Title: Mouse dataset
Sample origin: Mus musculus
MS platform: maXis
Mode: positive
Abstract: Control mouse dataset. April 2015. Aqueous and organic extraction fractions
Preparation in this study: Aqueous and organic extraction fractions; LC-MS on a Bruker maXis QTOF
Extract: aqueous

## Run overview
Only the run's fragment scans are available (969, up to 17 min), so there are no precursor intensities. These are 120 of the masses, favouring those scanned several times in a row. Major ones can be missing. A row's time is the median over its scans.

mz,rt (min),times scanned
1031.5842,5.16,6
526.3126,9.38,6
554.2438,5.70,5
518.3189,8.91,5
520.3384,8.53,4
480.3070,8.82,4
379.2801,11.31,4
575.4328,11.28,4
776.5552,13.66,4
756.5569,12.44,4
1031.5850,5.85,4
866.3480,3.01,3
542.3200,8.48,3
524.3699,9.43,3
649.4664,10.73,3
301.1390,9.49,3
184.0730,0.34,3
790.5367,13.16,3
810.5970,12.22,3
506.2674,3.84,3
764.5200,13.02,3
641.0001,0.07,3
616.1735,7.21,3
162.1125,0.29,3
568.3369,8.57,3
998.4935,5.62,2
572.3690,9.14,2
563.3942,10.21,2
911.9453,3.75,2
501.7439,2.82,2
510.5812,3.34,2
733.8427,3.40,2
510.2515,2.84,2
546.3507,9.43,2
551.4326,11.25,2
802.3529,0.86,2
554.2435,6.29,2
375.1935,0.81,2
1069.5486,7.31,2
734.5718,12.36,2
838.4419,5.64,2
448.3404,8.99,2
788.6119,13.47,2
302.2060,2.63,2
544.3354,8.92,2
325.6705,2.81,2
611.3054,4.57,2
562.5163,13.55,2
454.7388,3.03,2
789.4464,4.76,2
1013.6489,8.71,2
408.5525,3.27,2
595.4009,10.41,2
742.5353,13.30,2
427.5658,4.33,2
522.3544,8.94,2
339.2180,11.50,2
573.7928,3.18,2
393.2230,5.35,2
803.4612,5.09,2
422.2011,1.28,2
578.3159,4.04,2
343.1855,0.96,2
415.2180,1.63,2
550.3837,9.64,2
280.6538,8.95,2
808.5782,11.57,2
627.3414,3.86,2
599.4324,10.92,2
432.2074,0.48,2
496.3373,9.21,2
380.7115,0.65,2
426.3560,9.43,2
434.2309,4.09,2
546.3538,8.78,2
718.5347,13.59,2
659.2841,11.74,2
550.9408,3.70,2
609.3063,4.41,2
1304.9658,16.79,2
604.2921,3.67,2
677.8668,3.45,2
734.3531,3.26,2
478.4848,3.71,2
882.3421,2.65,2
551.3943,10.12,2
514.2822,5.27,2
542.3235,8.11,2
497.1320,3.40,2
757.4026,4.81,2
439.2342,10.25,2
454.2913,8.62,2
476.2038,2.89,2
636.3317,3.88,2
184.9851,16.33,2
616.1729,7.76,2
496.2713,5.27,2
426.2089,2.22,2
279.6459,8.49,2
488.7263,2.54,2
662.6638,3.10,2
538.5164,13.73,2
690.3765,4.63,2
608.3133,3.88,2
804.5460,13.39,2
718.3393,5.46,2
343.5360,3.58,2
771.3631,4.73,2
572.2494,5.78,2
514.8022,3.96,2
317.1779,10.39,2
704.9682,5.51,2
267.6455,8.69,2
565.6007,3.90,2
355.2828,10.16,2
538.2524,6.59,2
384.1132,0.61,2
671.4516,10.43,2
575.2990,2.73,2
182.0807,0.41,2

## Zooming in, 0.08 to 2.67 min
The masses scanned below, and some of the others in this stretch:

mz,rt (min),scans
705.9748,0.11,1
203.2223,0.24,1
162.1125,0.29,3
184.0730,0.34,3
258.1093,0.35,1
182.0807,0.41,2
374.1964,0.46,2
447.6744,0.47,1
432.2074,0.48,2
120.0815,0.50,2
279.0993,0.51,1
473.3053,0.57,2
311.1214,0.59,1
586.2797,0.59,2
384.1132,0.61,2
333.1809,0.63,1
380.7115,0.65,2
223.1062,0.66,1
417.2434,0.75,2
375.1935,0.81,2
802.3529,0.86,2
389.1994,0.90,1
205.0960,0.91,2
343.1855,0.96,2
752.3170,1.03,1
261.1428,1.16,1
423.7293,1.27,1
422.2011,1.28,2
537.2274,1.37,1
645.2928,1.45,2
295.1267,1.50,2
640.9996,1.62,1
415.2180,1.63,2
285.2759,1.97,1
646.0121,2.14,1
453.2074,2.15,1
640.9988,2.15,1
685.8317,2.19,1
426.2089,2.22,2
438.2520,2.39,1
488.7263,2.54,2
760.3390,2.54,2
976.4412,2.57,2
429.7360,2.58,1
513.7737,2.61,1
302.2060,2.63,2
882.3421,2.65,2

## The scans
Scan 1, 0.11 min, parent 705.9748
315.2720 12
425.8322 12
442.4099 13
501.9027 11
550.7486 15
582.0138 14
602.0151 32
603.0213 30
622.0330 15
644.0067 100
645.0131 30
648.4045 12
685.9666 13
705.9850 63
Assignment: Level 4: C19H22FNO20S2 | [M+K]+.
Peak formulas, by exact mass: m/z 602.0151 C17H22FKNO17S+ (loss of C2O3S) | m/z 603.0213 C17H21FKO20+ (loss of C2HNS2) | m/z 622.0330 C18H21FNO20S+ (loss of CHKS) | m/z 644.0067 C19H22FKO19S+• | m/z 685.9666 C19H21KNO20S2+ (loss of HF)

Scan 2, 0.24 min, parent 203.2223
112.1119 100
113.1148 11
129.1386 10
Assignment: Tentative composition C10H27N4+. Some main peaks are unassigned, so the spectrum may be mixed.

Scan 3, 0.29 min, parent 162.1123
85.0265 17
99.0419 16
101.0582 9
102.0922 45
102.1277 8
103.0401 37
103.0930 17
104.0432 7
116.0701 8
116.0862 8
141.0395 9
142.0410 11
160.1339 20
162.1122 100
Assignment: The ion is C7H16NO3+. This scan alone may not settle the call.

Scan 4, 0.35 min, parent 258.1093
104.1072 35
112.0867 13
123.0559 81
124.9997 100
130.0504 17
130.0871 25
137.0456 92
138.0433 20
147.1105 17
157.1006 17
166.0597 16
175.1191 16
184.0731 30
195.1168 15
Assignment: Tentative composition C8H21NO6P+.
Peak formulas, by exact mass: m/z 104.1072 C5H14NO+ (loss of C3H7O5P) | m/z 124.9997 C2H6O4P+ (loss of C6H15NO2) | m/z 130.0504 C5H8NO3+ | m/z 137.0456 C7H7NO2+• | m/z 184.0731 C5H15NO4P+ (loss of C3H6O2)

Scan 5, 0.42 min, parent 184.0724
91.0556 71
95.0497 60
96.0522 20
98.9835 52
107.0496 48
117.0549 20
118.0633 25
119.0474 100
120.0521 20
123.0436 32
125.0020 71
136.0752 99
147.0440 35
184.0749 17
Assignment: The ion is C5H15NO4P+. This scan alone may not settle the call.

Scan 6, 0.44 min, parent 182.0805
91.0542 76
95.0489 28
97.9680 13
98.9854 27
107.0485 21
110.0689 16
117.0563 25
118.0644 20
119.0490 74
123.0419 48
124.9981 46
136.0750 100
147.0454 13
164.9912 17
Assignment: The ion is C9H12NO3+. This scan alone may not settle the call.
Structure candidates for C9H11NO3 [M+H]+, most likely first: Tyrosine, NC(Cc1ccc(O)cc1)C(=O)O: 25% | o-Tyrosine, NC(Cc1ccccc1O)C(=O)O: 3% | 3-Hydroxyphenylalanine, NC(Cc1cccc(O)c1)C(=O)O: 3% | something else: 69%
Peak formulas, by exact mass: m/z 91.0542 C7H7+ (loss of C2H5NO3) | m/z 95.0489 C6H7O+ (loss of C3H5NO2) | m/z 107.0485 C7H7O+ (loss of C2H5NO2) | m/z 117.0563 C8H7N+• | m/z 118.0644 C8H8N+ (loss of CH2O2 + H2O) | m/z 119.0490 C8H7O+ (loss of CH5NO2) | m/z 136.0750 C8H10NO+ (loss of CH2O2)

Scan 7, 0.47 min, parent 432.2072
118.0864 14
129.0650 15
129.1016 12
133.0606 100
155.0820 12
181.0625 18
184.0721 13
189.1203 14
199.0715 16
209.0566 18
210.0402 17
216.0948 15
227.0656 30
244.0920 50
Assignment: Likely formula C17H29N5O8 ([M+H]+, ion C17H30N5O8+). This scan alone may not settle the call.
Structure candidates for C17H29N5O8 [M+H]+, most likely first: CC(NC(=O)C(CCC(N)=O)NC(=O)C(N)CC(=O)O)C(=O)NC(C(=O)O)C(C)C (in silico): 14% | something else: 86%
Peak formulas, by exact mass: m/z 118.0864 C5H12NO2+ | m/z 129.0650 C5H9N2O2+ | m/z 133.0606 C4H9N2O3+ | m/z 199.0715 C8H11N2O4+ | m/z 209.0566 C12H7N3O+• | m/z 227.0656 C9H11N2O5+ | m/z 244.0920 C9H14N3O5+ (loss of C8H16N2O3)

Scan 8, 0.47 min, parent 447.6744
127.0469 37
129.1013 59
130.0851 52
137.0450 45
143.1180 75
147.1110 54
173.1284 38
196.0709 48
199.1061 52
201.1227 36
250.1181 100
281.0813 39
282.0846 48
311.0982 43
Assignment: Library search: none. Formula: undetermined. Small ions: 147.1110 C6H15N2O2+, 143.1180 C7H15N2O+.

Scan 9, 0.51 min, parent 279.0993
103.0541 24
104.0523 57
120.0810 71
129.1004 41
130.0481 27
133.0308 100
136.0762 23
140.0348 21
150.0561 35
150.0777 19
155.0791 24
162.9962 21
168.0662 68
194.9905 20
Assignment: [M+H]+ of C10H18N2O5S; a weak lead is gamma-Glutamylmethionine, CSCCC(NC(=O)CCC(N)C(=O)O)C(=O)O or something close to it.
Structure candidates for C10H18N2O5S [M+H]+, most likely first: gamma-Glutamylmethionine, CSCCC(NC(=O)CCC(N)C(=O)O)C(=O)O: 47% | Gaburedin F, CSCCC(NC(=O)NCCCC(=O)O)C(=O)O: 3% | something else: 50%
Peak formulas, by exact mass: m/z 103.0541 C8H7+ | m/z 104.0523 C4H10NS+ (loss of C6H9NO5) | m/z 130.0481 C5H8NO3+ (loss of C5H11NO2S) | m/z 133.0308 C5H9O2S+ (loss of C5H10N2O3) | m/z 136.0762 C8H10NO+ | m/z 150.0777 C8H10N2O+•

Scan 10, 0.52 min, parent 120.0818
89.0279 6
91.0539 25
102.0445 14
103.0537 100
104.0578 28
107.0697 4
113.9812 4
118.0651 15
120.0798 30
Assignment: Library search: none. Formula: undetermined. Small ions: 118.0651 C8H8N+, 103.0537 C8H7+, 91.0539 C7H7+. Possible markers: 91.0539 (benzyl or tropylium).

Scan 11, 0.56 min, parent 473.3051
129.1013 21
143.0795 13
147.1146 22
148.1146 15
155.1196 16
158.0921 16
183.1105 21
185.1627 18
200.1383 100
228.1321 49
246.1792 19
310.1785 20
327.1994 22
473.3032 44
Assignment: Likely formula C21H40N6O6 ([M+H]+, ion C21H41N6O6+). Likely class: Polypeptides.
Structure candidates for C21H40N6O6 [M+H]+, most likely first: CC(C)CC(NC(=O)C(N)CC(N)=O)C(=O)NC(C(=O)NC(CCCCN)C(=O)O)C(C)C (in silico): 8% | CCC(C)C(NC(=O)C(N)CC(N)=O)C(=O)NC(C(=O)NC(CCCCN)C(=O)O)C(C)C (in silico): 6% | something else: 86%
Peak formulas, by exact mass: m/z 158.0921 C6H12N3O2+ | m/z 200.1383 C9H18N3O2+ | m/z 228.1321 C10H18N3O3+ | m/z 246.1792 C11H24N3O3+ | m/z 473.3032 precursor

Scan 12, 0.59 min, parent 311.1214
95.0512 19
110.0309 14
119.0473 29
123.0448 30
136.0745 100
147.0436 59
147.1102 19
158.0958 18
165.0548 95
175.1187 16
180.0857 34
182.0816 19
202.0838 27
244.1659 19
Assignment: [M+H]+ of C14H18N2O6; probably Glutamyltyrosine, NC(CCC(=O)NC(Cc1ccc(O)cc1)C(=O)O)C(=O)O or a near isomer. Likely class: Carboxylic acids and derivatives.
Structure candidates for C14H18N2O6 [M+H]+, most likely first: Glutamyltyrosine, NC(CCC(=O)NC(Cc1ccc(O)cc1)C(=O)O)C(=O)O: 47% | alpha-Glutamyl-Tyrosine, NC(CCC(=O)O)C(=O)NC(Cc1ccc(O)cc1)C(=O)O: 6% | tyrosylglutamic acid, NC(Cc1ccc(O)cc1)C(=O)NC(CCC(=O)O)C(=O)O: 4% | something else: 43%
Peak formulas, by exact mass: m/z 119.0473 C8H7O+ (loss of C6H12N2O5) | m/z 136.0745 C8H10NO+ (loss of C6H9NO5) | m/z 147.0436 C9H7O2+ (loss of C5H12N2O4) | m/z 158.0958 C11H12N+ (loss of C3H7NO6) | m/z 165.0548 C9H9O3+ (loss of C5H10N2O3) | m/z 180.0857 C6H14NO5+ (loss of C8H5NO) | m/z 182.0816 C9H12NO3+ (loss of C5H7NO3) | m/z 202.0838 C12H12NO2+ (loss of C2H7NO4)

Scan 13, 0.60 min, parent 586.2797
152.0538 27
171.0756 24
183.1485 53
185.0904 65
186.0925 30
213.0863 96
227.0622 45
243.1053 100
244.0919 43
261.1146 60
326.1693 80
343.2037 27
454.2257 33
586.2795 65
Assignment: Likely formula C24H39N7O10 ([M+H]+, ion C24H40N7O10+). Likely class: Polypeptides.
Structure candidates for C24H39N7O10 [M+H]+, most likely first: CC(C)CC(NC(=O)C1CCCN1C(=O)C(N)CC(=O)O)C(=O)NC(CCC(N)=O)C(=O)NC(CC(N)=O)C(=O)O (in silico): 12% | something else: 88%
Peak formulas, by exact mass: m/z 152.0538 C4H10NO5+ | m/z 171.0756 C7H11N2O3+ | m/z 183.1485 C10H19N2O+ | m/z 185.0904 C8H13N2O3+ | m/z 326.1693 C15H24N3O5+ | m/z 343.2037 C13H31N2O8+ | m/z 586.2795 precursor

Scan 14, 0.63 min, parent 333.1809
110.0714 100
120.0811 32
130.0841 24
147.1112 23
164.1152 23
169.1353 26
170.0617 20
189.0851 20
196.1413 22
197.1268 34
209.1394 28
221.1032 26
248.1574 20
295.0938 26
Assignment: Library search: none. Formula: undetermined. Small ions: 147.1112 C6H15N2O2+.

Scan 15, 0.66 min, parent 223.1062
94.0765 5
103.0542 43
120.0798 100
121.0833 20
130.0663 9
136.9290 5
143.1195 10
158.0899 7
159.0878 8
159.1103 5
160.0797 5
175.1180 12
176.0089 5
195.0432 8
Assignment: Likely formula C11H14N2O3 ([M+H]+, ion C11H15N2O3+). Likely class: Carboxylic acids and derivatives.
Peak formulas, by exact mass: m/z 103.0542 C8H7+ (loss of C3H8N2O3)

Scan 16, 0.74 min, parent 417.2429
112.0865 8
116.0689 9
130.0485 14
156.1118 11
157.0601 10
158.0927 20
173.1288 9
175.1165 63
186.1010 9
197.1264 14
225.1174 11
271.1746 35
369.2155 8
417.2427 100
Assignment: Likely formula C17H32N6O6 ([M+H]+, ion C17H33N6O6+). Likely class: Polypeptides. This scan alone may not settle the call.
Peak formulas, by exact mass: m/z 112.0865 C5H10N3+ | m/z 130.0485 C5H8NO3+ | m/z 156.1118 C7H14N3O+ | m/z 157.0601 C6H9N2O3+ | m/z 173.1288 C8H17N2O2+ | m/z 186.1010 C11H12N3+ | m/z 197.1264 C10H17N2O2+ | m/z 225.1174 C6H17N4O5+ (loss of C11H16N2O) | m/z 271.1746 C12H23N4O3+ (loss of C5H10N2O3) | m/z 417.2427 precursor

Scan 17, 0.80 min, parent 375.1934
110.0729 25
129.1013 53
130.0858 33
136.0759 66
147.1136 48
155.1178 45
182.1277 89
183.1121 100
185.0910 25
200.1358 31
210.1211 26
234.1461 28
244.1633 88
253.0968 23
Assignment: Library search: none. Formula: undetermined. Small ions: 155.1178 C8H15N2O+, 136.0759 C8H10NO+. Possible markers: 136.0759 (tyrosine immonium).

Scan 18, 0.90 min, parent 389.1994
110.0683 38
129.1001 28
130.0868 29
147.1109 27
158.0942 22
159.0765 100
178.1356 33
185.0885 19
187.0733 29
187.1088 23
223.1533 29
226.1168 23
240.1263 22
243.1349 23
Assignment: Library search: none. Formula: undetermined. Small ions: 147.1109 C6H15N2O2+, 130.0868 C6H12NO2+.

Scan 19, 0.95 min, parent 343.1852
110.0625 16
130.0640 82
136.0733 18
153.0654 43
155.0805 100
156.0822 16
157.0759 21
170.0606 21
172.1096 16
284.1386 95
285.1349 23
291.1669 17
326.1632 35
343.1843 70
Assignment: Likely formula C17H22N6O2 ([M+H]+, ion C17H23N6O2+). This scan alone may not settle the call.
Structure candidates for C17H22N6O2 [M+H]+, most likely first: NC(N)=NCCCC1NC(=O)C(Cc2c[nH]c3ccccc23)NC1=O: 45% | something else: 55%
Peak formulas, by exact mass: m/z 130.0640 C9H8N+ | m/z 136.0733 C6H8N4+• | m/z 153.0654 C7H9N2O2+ (loss of C10H14N4) | m/z 155.0805 C7H11N2O2+ (loss of C10H12N4) | m/z 157.0759 C10H9N2+ (loss of C7H14N4O2) | m/z 284.1386 C16H18N3O2+ (loss of CH5N3) | m/z 285.1349 C15H17N4O2+ (loss of C2H6N2) | m/z 291.1669 C14H21N5O2+• | m/z 343.1843 precursor

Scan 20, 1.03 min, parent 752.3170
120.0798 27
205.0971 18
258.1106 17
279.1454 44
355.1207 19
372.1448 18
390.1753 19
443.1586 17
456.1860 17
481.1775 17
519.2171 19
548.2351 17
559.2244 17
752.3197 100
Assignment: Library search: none. Formula: undetermined.

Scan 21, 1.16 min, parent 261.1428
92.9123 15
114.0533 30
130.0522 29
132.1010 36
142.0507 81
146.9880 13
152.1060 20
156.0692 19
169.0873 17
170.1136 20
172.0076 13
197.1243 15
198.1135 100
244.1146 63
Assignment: The ion is C11H21N2O5+. This scan alone may not settle the call.

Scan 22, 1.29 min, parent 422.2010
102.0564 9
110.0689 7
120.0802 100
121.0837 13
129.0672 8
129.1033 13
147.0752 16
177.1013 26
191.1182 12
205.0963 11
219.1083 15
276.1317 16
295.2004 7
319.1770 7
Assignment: Likely formula C19H27N5O6 ([M+H]+, ion C19H28N5O6+). Likely class: Polypeptides. This scan alone may not settle the call.
Peak formulas, by exact mass: m/z 147.0752 C5H11N2O3+ | m/z 177.1013 C10H13N2O+ | m/z 191.1182 C11H15N2O+ | m/z 205.0963 C11H13N2O2+ | m/z 219.1083 C7H15N4O4+ | m/z 276.1317 C14H18N3O3+ (loss of C5H10N2O3) | m/z 295.2004 C16H27N2O3+ (loss of C3HN3O3)

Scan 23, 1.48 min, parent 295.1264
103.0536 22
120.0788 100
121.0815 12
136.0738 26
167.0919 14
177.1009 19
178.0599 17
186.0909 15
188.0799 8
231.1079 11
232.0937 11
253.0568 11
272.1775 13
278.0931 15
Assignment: The ion is C14H19N2O5+. This scan alone may not settle the call.

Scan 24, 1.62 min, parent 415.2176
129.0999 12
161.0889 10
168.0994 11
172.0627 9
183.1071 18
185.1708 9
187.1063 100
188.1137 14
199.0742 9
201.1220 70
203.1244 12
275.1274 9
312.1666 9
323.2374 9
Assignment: Likely formula C18H30N4O7 ([M+H]+, ion C18H31N4O7+). Likely class: Polypeptides. This scan alone may not settle the call.
Structure candidates for C18H30N4O7 [M+H]+, most likely first: CCC(C)C(NC(=O)C(N)CC(=O)O)C(=O)N1CCCC1C(=O)NC(C)C(=O)O (in silico): 7% | CC(C)CC(NC(=O)C(N)CC(=O)O)C(=O)N1CCCC1C(=O)NC(C)C(=O)O (in silico): 3% | something else: 90%
Peak formulas, by exact mass: m/z 168.0994 C7H12N4O+• | m/z 183.1071 C4H15N4O4+ | m/z 187.1063 C8H15N2O3+ | m/z 199.0742 C13H11O2+ | m/z 201.1220 C9H17N2O3+ | m/z 275.1274 C16H19O4+

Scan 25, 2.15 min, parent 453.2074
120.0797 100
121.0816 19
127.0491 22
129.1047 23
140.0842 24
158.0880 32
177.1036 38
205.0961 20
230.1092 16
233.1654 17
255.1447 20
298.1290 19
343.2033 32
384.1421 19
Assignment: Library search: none. Formula: undetermined. Small ions: 127.0491 C5H7N2O2+.

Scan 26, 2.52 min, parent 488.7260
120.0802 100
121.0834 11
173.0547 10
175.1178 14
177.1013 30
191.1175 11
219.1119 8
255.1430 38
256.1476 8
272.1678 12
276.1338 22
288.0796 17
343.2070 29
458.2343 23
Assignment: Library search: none. Formula: undetermined.

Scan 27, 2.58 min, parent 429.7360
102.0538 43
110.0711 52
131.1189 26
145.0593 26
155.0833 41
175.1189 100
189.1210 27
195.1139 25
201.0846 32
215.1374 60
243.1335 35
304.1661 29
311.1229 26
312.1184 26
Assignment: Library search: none. Formula: undetermined. Small ions: 145.0593 C5H9N2O3+, 102.0538 C4H8NO2+.

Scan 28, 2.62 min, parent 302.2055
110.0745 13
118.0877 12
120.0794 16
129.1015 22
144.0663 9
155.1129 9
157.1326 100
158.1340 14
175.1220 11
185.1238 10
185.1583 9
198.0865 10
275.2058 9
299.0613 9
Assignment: Tentative composition C14H28N3O4+.
Structure candidates for C14H27N3O4 [M+H]+, most likely first: Ala-Leu-Val, CC(C)CC(NC(=O)C(C)N)C(=O)NC(C(=O)O)C(C)C: 15% | Leu-Ala-Val, CC(C)CC(N)C(=O)NC(C)C(=O)NC(C(=O)O)C(C)C: 6% | Ala-Ile-Val, CCC(C)C(NC(=O)C(C)N)C(=O)NC(C(=O)O)C(C)C: 6% | something else: 73%
Peak formulas, by exact mass: m/z 157.1326 C8H17N2O+ (loss of C6H11NO3) | m/z 175.1220 C11H15N2+

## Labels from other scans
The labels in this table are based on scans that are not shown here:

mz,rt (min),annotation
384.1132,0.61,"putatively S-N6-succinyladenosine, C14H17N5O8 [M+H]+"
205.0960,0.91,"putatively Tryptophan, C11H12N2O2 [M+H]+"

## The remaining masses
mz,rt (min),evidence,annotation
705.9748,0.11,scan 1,probably C19H22FNO20S2 [M+K]+
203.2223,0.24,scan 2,tentatively C10H27N4+ (the spectrum may be mixed)
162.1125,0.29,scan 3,probably C7H16NO3+
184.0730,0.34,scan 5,probably C5H15NO4P+
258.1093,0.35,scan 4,tentatively C8H21NO6P+
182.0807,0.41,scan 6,probably C9H12NO3+
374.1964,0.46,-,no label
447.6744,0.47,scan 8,no label
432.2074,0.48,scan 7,probably C17H29N5O8 [M+H]+
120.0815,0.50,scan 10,no label
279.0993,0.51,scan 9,"tentatively gamma-Glutamylmethionine or an isomer, C10H18N2O5S [M+H]+"
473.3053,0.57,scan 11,probably C21H40N6O6 [M+H]+
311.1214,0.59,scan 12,"likely Glutamyltyrosine or an isomer, C14H18N2O6 [M+H]+"
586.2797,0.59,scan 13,probably C24H39N7O10 [M+H]+
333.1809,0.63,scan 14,no label
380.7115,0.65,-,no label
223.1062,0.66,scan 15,probably C11H14N2O3 [M+H]+
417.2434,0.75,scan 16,probably C17H32N6O6 [M+H]+
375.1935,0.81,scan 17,no label
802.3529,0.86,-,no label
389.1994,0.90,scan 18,no label
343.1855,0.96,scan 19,probably C17H22N6O2 [M+H]+
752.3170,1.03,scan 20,no label
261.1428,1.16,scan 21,probably C11H21N2O5+
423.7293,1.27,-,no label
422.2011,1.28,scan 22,probably C19H27N5O6 [M+H]+
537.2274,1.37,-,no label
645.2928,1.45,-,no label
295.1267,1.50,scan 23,probably C14H19N2O5+
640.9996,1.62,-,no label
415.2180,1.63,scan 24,probably C18H30N4O7 [M+H]+
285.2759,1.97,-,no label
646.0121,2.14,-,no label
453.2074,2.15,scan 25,no label
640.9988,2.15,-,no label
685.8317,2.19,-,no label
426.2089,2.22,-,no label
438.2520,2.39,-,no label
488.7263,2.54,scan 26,no label
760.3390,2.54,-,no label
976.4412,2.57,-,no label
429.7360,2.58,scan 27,no label
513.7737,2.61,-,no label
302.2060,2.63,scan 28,tentatively C14H28N3O4+
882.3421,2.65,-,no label